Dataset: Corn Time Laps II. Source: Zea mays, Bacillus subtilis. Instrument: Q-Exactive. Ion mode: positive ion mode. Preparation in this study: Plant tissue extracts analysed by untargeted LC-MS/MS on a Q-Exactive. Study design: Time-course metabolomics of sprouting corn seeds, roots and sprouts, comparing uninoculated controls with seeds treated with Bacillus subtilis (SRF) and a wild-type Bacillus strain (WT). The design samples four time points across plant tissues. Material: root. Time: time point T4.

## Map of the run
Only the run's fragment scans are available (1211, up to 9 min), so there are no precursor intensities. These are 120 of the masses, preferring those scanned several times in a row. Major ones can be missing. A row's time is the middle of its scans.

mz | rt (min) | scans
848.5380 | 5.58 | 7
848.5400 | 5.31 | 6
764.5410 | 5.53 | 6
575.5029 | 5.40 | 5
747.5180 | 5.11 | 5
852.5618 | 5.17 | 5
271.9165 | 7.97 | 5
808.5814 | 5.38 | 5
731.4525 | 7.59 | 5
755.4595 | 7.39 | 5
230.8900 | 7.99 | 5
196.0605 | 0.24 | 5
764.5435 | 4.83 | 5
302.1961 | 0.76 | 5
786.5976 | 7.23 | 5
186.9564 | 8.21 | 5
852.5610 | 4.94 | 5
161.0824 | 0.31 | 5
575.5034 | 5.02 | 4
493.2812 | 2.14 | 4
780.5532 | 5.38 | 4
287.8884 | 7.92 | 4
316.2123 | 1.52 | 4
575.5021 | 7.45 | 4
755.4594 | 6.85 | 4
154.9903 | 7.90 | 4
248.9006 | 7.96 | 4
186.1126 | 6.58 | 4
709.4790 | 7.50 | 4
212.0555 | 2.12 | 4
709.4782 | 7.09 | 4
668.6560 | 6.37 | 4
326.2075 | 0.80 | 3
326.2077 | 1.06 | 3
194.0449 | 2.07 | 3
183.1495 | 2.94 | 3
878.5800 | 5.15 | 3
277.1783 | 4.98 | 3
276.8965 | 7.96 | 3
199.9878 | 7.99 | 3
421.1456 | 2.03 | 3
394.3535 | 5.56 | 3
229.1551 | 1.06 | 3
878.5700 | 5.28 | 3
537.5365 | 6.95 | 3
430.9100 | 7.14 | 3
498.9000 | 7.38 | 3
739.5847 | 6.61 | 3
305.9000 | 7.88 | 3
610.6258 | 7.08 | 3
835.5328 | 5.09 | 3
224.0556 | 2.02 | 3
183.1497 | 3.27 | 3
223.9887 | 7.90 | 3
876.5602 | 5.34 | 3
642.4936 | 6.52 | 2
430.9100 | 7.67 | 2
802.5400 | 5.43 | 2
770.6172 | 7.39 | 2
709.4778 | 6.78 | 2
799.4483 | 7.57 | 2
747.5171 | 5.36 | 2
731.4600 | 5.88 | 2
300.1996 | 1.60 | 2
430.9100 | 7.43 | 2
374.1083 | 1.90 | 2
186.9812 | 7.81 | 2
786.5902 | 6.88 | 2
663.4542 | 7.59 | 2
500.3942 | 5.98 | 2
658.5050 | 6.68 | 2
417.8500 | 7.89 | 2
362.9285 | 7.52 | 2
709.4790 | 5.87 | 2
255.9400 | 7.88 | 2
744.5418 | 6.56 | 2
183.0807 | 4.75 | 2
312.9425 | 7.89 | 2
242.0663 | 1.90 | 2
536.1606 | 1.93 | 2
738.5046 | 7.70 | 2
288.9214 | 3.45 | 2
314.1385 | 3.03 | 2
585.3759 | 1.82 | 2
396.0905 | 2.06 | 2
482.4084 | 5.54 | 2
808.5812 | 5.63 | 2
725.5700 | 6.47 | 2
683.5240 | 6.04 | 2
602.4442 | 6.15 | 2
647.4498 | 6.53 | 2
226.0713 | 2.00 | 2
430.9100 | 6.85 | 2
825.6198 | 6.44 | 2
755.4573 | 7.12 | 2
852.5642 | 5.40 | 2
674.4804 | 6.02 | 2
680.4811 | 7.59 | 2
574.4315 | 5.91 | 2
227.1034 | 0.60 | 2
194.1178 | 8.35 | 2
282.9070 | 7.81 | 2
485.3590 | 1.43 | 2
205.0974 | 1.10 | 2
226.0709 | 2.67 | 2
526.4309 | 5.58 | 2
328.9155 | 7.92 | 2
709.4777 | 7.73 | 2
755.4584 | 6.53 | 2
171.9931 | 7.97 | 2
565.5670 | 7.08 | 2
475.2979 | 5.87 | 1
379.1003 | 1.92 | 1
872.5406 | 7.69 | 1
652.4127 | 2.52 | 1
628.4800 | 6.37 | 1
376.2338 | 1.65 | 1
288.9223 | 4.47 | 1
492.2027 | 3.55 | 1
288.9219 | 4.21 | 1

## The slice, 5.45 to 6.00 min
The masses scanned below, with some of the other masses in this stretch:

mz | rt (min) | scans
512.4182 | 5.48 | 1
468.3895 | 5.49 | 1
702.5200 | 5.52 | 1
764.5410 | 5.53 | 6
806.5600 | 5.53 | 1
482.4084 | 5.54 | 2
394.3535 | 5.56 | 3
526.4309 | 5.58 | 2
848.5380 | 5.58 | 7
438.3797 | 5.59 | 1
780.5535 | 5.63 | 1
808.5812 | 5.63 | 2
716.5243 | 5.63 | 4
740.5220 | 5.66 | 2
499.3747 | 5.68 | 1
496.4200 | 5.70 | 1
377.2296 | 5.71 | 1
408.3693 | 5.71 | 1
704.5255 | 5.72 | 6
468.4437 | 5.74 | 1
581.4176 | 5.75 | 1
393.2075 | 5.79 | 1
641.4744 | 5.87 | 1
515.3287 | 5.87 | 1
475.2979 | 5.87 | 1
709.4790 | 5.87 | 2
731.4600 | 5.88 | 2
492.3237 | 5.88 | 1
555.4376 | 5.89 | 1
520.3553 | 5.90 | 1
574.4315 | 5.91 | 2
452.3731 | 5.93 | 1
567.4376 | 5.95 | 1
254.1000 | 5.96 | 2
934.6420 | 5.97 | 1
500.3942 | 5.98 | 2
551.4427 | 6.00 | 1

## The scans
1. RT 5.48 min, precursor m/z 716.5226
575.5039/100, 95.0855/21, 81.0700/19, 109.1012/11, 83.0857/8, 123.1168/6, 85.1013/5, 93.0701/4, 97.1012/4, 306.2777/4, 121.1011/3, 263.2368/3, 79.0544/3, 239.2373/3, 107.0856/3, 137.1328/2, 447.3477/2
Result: phosphatidylethanolamine; PE 34:2; C39H74NO8P; [M+H]+.
Annotated peaks: m/z 81.0700 C6H9+; m/z 83.0857 C6H11+; m/z 85.1013 C6H13+; m/z 93.0701 C7H9+; m/z 95.0855 C7H11+; m/z 97.1012 C7H13+; m/z 109.1012 C8H13+; m/z 123.1168 C9H15+; m/z 575.5039 C37H67O4+

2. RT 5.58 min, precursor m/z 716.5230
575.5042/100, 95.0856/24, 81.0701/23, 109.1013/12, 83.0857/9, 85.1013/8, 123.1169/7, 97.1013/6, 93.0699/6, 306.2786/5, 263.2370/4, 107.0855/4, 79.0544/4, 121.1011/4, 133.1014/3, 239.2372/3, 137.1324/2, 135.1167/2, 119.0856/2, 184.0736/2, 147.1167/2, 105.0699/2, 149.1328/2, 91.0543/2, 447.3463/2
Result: [M+H]+ of PE 34:2, C39H74NO8P (rule-based lipid annotation).
Annotated peaks: m/z 81.0701 C6H9+; m/z 83.0857 C6H11+; m/z 85.1013 C6H13+; m/z 93.0699 C7H9+; m/z 95.0856 C7H11+; m/z 97.1013 C7H13+; m/z 107.0855 C8H11+; m/z 109.1013 C8H13+; m/z 123.1169 C9H15+; m/z 263.2370 C18H31O+; m/z 306.2786 C20H36NO+; m/z 575.5042 C37H67O4+

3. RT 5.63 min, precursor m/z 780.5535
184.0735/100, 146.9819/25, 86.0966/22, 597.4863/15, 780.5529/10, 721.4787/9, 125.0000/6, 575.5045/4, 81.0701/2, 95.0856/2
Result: Composition C42H80NNaO8P+; not identified further. (p = 0.99).
Annotated peaks: m/z 86.0966 C5H12N+; m/z 146.9819 C2H5NaO4P+; m/z 721.4787 C39H71NaO8P+ loss of C3H9N; m/z 780.5529 C42H80NNaO8P+ (precursor)

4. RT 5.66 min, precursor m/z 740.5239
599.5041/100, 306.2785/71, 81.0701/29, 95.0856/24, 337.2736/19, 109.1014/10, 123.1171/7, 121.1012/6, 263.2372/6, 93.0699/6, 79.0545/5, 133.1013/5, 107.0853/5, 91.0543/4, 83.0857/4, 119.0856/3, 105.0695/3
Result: [M+H]+ of PE 36:4, C41H74NO8P (rule-based lipid annotation).
Annotated peaks: m/z 79.0545 C6H7+; m/z 81.0701 C6H9+; m/z 83.0857 C6H11+; m/z 91.0543 C7H7+; m/z 93.0699 C7H9+; m/z 95.0856 C7H11+; m/z 107.0853 C8H11+; m/z 109.1014 C8H13+; m/z 121.1012 C9H13+; m/z 123.1171 C9H15+; m/z 133.1013 C10H13+; m/z 263.2372 C18H31O+; m/z 306.2785 C20H36NO+; m/z 337.2736 C21H37O3+; m/z 599.5041 C39H67O4+

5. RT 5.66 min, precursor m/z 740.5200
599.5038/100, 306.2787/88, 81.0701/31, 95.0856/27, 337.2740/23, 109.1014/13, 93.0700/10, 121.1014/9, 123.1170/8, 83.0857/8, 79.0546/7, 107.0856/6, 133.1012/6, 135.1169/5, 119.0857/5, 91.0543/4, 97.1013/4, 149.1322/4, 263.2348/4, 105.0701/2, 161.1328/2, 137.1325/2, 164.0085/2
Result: Level 3: PE 36:4 | C41H74NO8P | [M+H]+. Only the total of carbons and double bonds is known.
Annotated peaks: m/z 79.0546 C6H7+; m/z 81.0701 C6H9+; m/z 83.0857 C6H11+; m/z 91.0543 C7H7+; m/z 93.0700 C7H9+; m/z 95.0856 C7H11+; m/z 97.1013 C7H13+; m/z 107.0856 C8H11+; m/z 109.1014 C8H13+; m/z 119.0857 C9H11+; m/z 121.1014 C9H13+; m/z 123.1170 C9H15+; m/z 133.1012 C10H13+; m/z 135.1169 C10H15+; m/z 149.1322 C11H17+; m/z 306.2787 C20H36NO+; m/z 337.2740 C21H37O3+; m/z 599.5038 C39H67O4+

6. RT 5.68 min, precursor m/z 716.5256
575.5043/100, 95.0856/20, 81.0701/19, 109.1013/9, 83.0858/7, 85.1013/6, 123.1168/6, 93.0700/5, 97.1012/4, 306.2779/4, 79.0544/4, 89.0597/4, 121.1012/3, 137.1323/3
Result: phosphatidylethanolamine; PE 34:2; C39H74NO8P; [M+H]+.
Annotated peaks: m/z 81.0701 C6H9+; m/z 83.0858 C6H11+; m/z 85.1013 C6H13+; m/z 93.0700 C7H9+; m/z 95.0856 C7H11+; m/z 97.1012 C7H13+; m/z 109.1013 C8H13+; m/z 123.1168 C9H15+; m/z 575.5043 C37H67O4+

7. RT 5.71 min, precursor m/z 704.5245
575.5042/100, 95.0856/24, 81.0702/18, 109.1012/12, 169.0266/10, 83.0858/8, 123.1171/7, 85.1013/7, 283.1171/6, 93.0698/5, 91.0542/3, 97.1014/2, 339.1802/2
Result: Composition C38H75NO8P+; not identified further. (p = 1.00). Likely class: Glycerophospholipids.
Annotated peaks: m/z 81.0702 C6H9+; m/z 83.0858 C6H11+; m/z 85.1013 C6H13+; m/z 93.0698 C7H9+; m/z 95.0856 C7H11+; m/z 109.1012 C8H13+; m/z 123.1171 C9H15+; m/z 169.0266 C4H10O5P+; m/z 575.5042 C37H67O4+

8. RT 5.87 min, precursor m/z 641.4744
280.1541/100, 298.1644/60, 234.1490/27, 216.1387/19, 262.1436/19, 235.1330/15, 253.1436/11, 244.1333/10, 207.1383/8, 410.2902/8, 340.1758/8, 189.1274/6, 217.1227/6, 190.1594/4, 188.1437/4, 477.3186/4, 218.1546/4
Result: Best ion formula, uncertain: C35H65N2O8+. (p = 0.67).
Annotated peaks: m/z 188.1437 C13H18N+; m/z 189.1274 C13H17O+; m/z 190.1594 C13H20N+; m/z 207.1383 C13H19O2+; m/z 216.1387 C14H18NO+; m/z 217.1227 C14H17O2+; m/z 234.1490 C14H20NO2+; m/z 235.1330 C14H19O3+; m/z 244.1333 C15H18NO2+; m/z 253.1436 C14H21O4+; m/z 262.1436 C15H20NO3+; m/z 280.1541 C15H22NO4+; m/z 298.1644 C15H24NO5+; m/z 340.1758 C17H26NO6+; m/z 410.2902 C23H40NO5+; m/z 477.3186 C23H45N2O8+

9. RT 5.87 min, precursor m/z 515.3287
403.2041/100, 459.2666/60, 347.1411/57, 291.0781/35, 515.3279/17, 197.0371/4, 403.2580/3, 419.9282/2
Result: Likely formula C31H47O4P ([M+H]+, ion C31H48O4P+). (p = 0.84).
Annotated peaks: m/z 197.0371 C9H10O3P+; m/z 291.0781 C15H16O4P+; m/z 347.1411 C19H24O4P+; m/z 403.2041 C23H32O4P+; m/z 459.2666 C27H40O4P+ loss of C4H8; m/z 515.3279 C31H48O4P+ (precursor)

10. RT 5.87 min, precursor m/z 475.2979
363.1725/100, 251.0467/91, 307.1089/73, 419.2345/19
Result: Tentatively bis(2,4-ditert-butylphenyl) hydrogen phosphate, CC(C)(C)c1ccc(OP(=O)(O)Oc2ccc(C(C)(C)C)cc2C(C)(C)C)c(C(C)(C)C)c1 (C28H43O4P, [M+H]+). (p = 0.59). Likely class: Organic phosphoric acids and derivatives.
Chance of each structure for C28H43O4P [M+H]+: bis(2,4-ditert-butylphenyl) hydrogen phosphate, CC(C)(C)c1ccc(OP(=O)(O)Oc2ccc(C(C)(C)C)cc2C(C)(C)C)c(C(C)(C)C)c1, p=0.59; not listed, p=0.41
Annotated peaks: m/z 251.0467 C12H12O4P+; m/z 307.1089 C16H20O4P+; m/z 363.1725 C20H28O4P+; m/z 419.2345 C24H36O4P+ loss of C4H8

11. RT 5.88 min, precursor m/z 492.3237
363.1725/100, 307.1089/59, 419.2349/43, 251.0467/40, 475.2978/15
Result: Appears at about the same time as scan 10, and together they fit one molecule, C28H43O4P, as [M+H]+ there and [M+NH4]+ here. Tentatively bis(2,4-ditert-butylphenyl) hydrogen phosphate, CC(C)(C)c1ccc(OP(=O)(O)Oc2ccc(C(C)(C)C)cc2C(C)(C)C)c(C(C)(C)C)c1 (C28H43O4P, [M+NH4]+). (p = 0.64). Likely class: Organic phosphoric acids and derivatives.
Chance of each structure for C28H43O4P [M+NH4]+: bis(2,4-ditert-butylphenyl) hydrogen phosphate, CC(C)(C)c1ccc(OP(=O)(O)Oc2ccc(C(C)(C)C)cc2C(C)(C)C)c(C(C)(C)C)c1, p=0.64; bis(2,6-ditert-butylphenyl) hydrogen phosphate, CC(C)(C)c1cccc(C(C)(C)C)c1OP(=O)(O)Oc1c(C(C)(C)C)cccc1C(C)(C)C, p=0.04; bis(3,5-ditert-butylphenyl) hydrogen phosphate, CC(C)(C)c1cc(OP(=O)(O)Oc2cc(C(C)(C)C)cc(C(C)(C)C)c2)cc(C(C)(C)C)c1, p=0.03; not listed, p=0.29
Annotated peaks: m/z 251.0467 C12H12O4P+; m/z 307.1089 C16H20O4P+; m/z 363.1725 C20H28O4P+; m/z 419.2349 C24H36O4P+ loss of C4H11N; m/z 475.2978 C28H44O4P+ loss of NH3

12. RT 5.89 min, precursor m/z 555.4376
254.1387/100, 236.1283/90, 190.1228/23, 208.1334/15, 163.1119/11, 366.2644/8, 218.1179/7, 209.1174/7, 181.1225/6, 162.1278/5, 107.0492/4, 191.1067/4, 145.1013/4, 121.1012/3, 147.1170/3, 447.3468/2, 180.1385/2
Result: Best ion formula, uncertain: C31H59N2O6+. (p = 0.57).
Annotated peaks: m/z 107.0492 C7H7O+; m/z 162.1278 C11H16N+; m/z 163.1119 C11H15O+; m/z 181.1225 C11H17O2+; m/z 190.1228 C12H16NO+; m/z 208.1334 C12H18NO2+; m/z 209.1174 C12H17O3+; m/z 218.1179 C13H16NO2+; m/z 236.1283 C13H18NO3+; m/z 254.1387 C13H20NO4+; m/z 366.2644 C21H36NO4+

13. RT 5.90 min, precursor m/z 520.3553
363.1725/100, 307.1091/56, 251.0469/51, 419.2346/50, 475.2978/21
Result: Tentatively bis(2,4-ditert-butylphenyl) ethyl phosphate, CCOP(=O)(Oc1ccc(C(C)(C)C)cc1C(C)(C)C)Oc1ccc(C(C)(C)C)cc1C(C)(C)C (C30H47O4P, [M+NH4]+). (p = 0.65).
Chance of each structure for C30H47O4P [M+NH4]+: bis(2,4-ditert-butylphenyl) ethyl phosphate, CCOP(=O)(Oc1ccc(C(C)(C)C)cc1C(C)(C)C)Oc1ccc(C(C)(C)C)cc1C(C)(C)C, p=0.65; not listed, p=0.35
Annotated peaks: m/z 251.0469 C12H12O4P+; m/z 307.1091 C16H20O4P+; m/z 363.1725 C20H28O4P+; m/z 419.2346 C24H36O4P+; m/z 475.2978 C28H44O4P+ loss of C2H7N

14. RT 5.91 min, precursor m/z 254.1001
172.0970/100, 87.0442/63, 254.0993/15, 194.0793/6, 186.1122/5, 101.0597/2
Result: Tentatively 2-[acetyl(2-acetyloxyethyl)amino]ethyl acetate, CC(=O)OCCN(CCOC(C)=O)C(C)=O (C10H17NO5, [M+Na]+). (p = 0.65). Likely class: Carboxylic acids and derivatives.
Chance of each structure for C10H17NO5 [M+Na]+: 2-[acetyl(2-acetyloxyethyl)amino]ethyl acetate, CC(=O)OCCN(CCOC(C)=O)C(C)=O, p=0.65; not listed, p=0.35
Annotated peaks: m/z 87.0442 C4H7O2+; m/z 172.0970 C8H14NO3+ loss of C2H3NaO2; m/z 186.1122 C9H16NO3+ loss of CHNaO2; m/z 194.0793 C8H13NNaO3+ loss of C2H4O2; m/z 254.0993 C10H17NNaO5+ (precursor)

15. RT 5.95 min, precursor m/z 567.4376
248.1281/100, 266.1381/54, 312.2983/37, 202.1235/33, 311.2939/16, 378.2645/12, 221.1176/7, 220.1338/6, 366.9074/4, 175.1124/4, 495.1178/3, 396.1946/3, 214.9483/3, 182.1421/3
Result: Best ion formula, uncertain: C32H59N2O6+. (p = 0.66).
Annotated peaks: m/z 202.1235 C13H16NO+; m/z 220.1338 C13H18NO2+; m/z 221.1176 C13H17O3+; m/z 248.1281 C14H18NO3+; m/z 266.1381 C14H20NO4+; m/z 311.2939 C20H39O2+; m/z 378.2645 C22H36NO4+

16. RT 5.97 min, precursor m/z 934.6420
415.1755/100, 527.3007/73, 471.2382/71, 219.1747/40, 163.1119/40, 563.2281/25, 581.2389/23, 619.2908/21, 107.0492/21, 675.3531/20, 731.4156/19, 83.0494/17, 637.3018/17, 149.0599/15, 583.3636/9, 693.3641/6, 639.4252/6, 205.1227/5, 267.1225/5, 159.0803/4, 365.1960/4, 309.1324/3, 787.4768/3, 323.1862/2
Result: [M+NH4]+ of C56H84O10, probably CC(C)(C)c1cc(CCC(=O)OCC(CO)(COC(=O)CCc2cc(C(C)(C)C)c(O)c(C(C)(C)C)c2)COC(=O)CCc2cc(C(C)(C)C)c(O)c(C(C)(C)C)c2)cc(C(C)(C)C)c1O. (p = 0.75).
Chance of each structure for C56H84O10 [M+NH4]+: CC(C)(C)c1cc(CCC(=O)OCC(CO)(COC(=O)CCc2cc(C(C)(C)C)c(O)c(C(C)(C)C)c2)COC(=O)CCc2cc(C(C)(C)C)c(O)c(C(C)(C)C)c2)cc(C(C)(C)C)c1O, p=0.75; not listed, p=0.25
Annotated peaks: m/z 83.0494 C5H7O+; m/z 107.0492 C7H7O+ hydroxybenzyl; m/z 149.0599 C9H9O2+; m/z 163.1119 C11H15O+; m/z 205.1227 C13H17O2+; m/z 219.1747 C15H23O+; m/z 267.1225 C14H19O5+; m/z 415.1755 C23H27O7+; m/z 471.2382 C27H35O7+; m/z 527.3007 C31H43O7+; m/z 581.2389 C32H37O10+; m/z 583.3636 C35H51O7+; m/z 637.3018 C36H45O10+; m/z 639.4252 C39H59O7+; m/z 693.3641 C40H53O10+

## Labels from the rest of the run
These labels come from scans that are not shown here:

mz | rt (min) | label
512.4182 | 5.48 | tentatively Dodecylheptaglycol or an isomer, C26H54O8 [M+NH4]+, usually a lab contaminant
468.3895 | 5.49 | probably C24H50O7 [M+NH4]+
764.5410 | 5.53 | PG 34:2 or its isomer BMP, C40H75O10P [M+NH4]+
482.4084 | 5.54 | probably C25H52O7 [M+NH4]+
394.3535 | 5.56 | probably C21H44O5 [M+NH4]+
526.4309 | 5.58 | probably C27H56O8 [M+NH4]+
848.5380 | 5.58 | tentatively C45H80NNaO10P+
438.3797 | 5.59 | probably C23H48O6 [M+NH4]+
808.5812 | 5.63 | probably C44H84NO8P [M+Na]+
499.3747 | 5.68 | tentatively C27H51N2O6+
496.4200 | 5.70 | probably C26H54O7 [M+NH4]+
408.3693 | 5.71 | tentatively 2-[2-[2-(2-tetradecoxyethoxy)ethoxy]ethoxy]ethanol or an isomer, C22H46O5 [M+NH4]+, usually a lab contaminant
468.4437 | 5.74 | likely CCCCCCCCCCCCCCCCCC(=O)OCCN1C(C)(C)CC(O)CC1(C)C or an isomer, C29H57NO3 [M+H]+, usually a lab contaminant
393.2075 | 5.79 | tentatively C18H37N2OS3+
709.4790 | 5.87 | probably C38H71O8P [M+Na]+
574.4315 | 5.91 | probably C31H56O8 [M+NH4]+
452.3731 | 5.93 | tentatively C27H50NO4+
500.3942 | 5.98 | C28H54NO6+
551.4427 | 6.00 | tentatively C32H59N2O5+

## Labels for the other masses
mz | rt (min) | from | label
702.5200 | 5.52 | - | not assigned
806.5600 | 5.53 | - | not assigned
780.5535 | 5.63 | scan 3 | C42H80NNaO8P+
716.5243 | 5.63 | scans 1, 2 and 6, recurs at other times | PE 34:2, C39H74NO8P [M+H]+ (perhaps background, or a peak's tail)
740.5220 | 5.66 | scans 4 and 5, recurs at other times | PE 36:4, C41H74NO8P [M+H]+ (perhaps background, or a peak's tail)
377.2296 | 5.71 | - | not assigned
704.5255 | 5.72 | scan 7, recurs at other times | C38H75NO8P+ (perhaps background, or a peak's tail)
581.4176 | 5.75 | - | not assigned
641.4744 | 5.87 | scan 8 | tentatively C35H65N2O8+
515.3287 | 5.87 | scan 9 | probably C31H47O4P [M+H]+
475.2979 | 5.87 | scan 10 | tentatively bis(2,4-ditert-butylphenyl) hydrogen phosphate, C28H43O4P [M+H]+, usually a lab contaminant
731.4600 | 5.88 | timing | probably [M+2Na-H]+ of the molecule that gives 709.4790 (C38H71O8P)
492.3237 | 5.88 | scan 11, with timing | probably [M+NH4]+ of the molecule that gives 475.2979 (C28H43O4P), usually a lab contaminant
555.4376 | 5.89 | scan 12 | tentatively C31H59N2O6+
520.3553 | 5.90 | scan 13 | tentatively bis(2,4-ditert-butylphenyl) ethyl phosphate, C30H47O4P [M+NH4]+, usually a lab contaminant
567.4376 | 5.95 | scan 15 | tentatively C32H59N2O6+
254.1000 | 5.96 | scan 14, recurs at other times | tentatively 2-[acetyl(2-acetyloxyethyl)amino]ethyl acetate, C10H17NO5 [M+Na]+, usually a lab contaminant (perhaps background, or a peak's tail)
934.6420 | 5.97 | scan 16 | likely CC(C)(C)c1cc(CCC(=O)OCC(CO)(COC(=O)CCc2cc(C(C)(C)C)c(O)c(C(C)(C)C)c2)COC(=O)CCc2cc(C(C)(C)C)c(O)c(C(C)(C)C)c2)cc(C(C)(C)C)c1O, C56H84O10 [M+NH4]+, usually a lab contaminant

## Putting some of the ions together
- At 5.87 min, 2 masses probably come from one molecule, tentatively bis(2,4-ditert-butylphenyl) hydrogen phosphate (C28H43O4P), usually a lab contaminant: 475.2979 [M+H]+ and 492.3237 [M+NH4]+.
- At 5.87 min, 2 masses probably come from one molecule, C38H71O8P: 709.4790 [M+Na]+ and 731.4600 [M+2Na-H]+.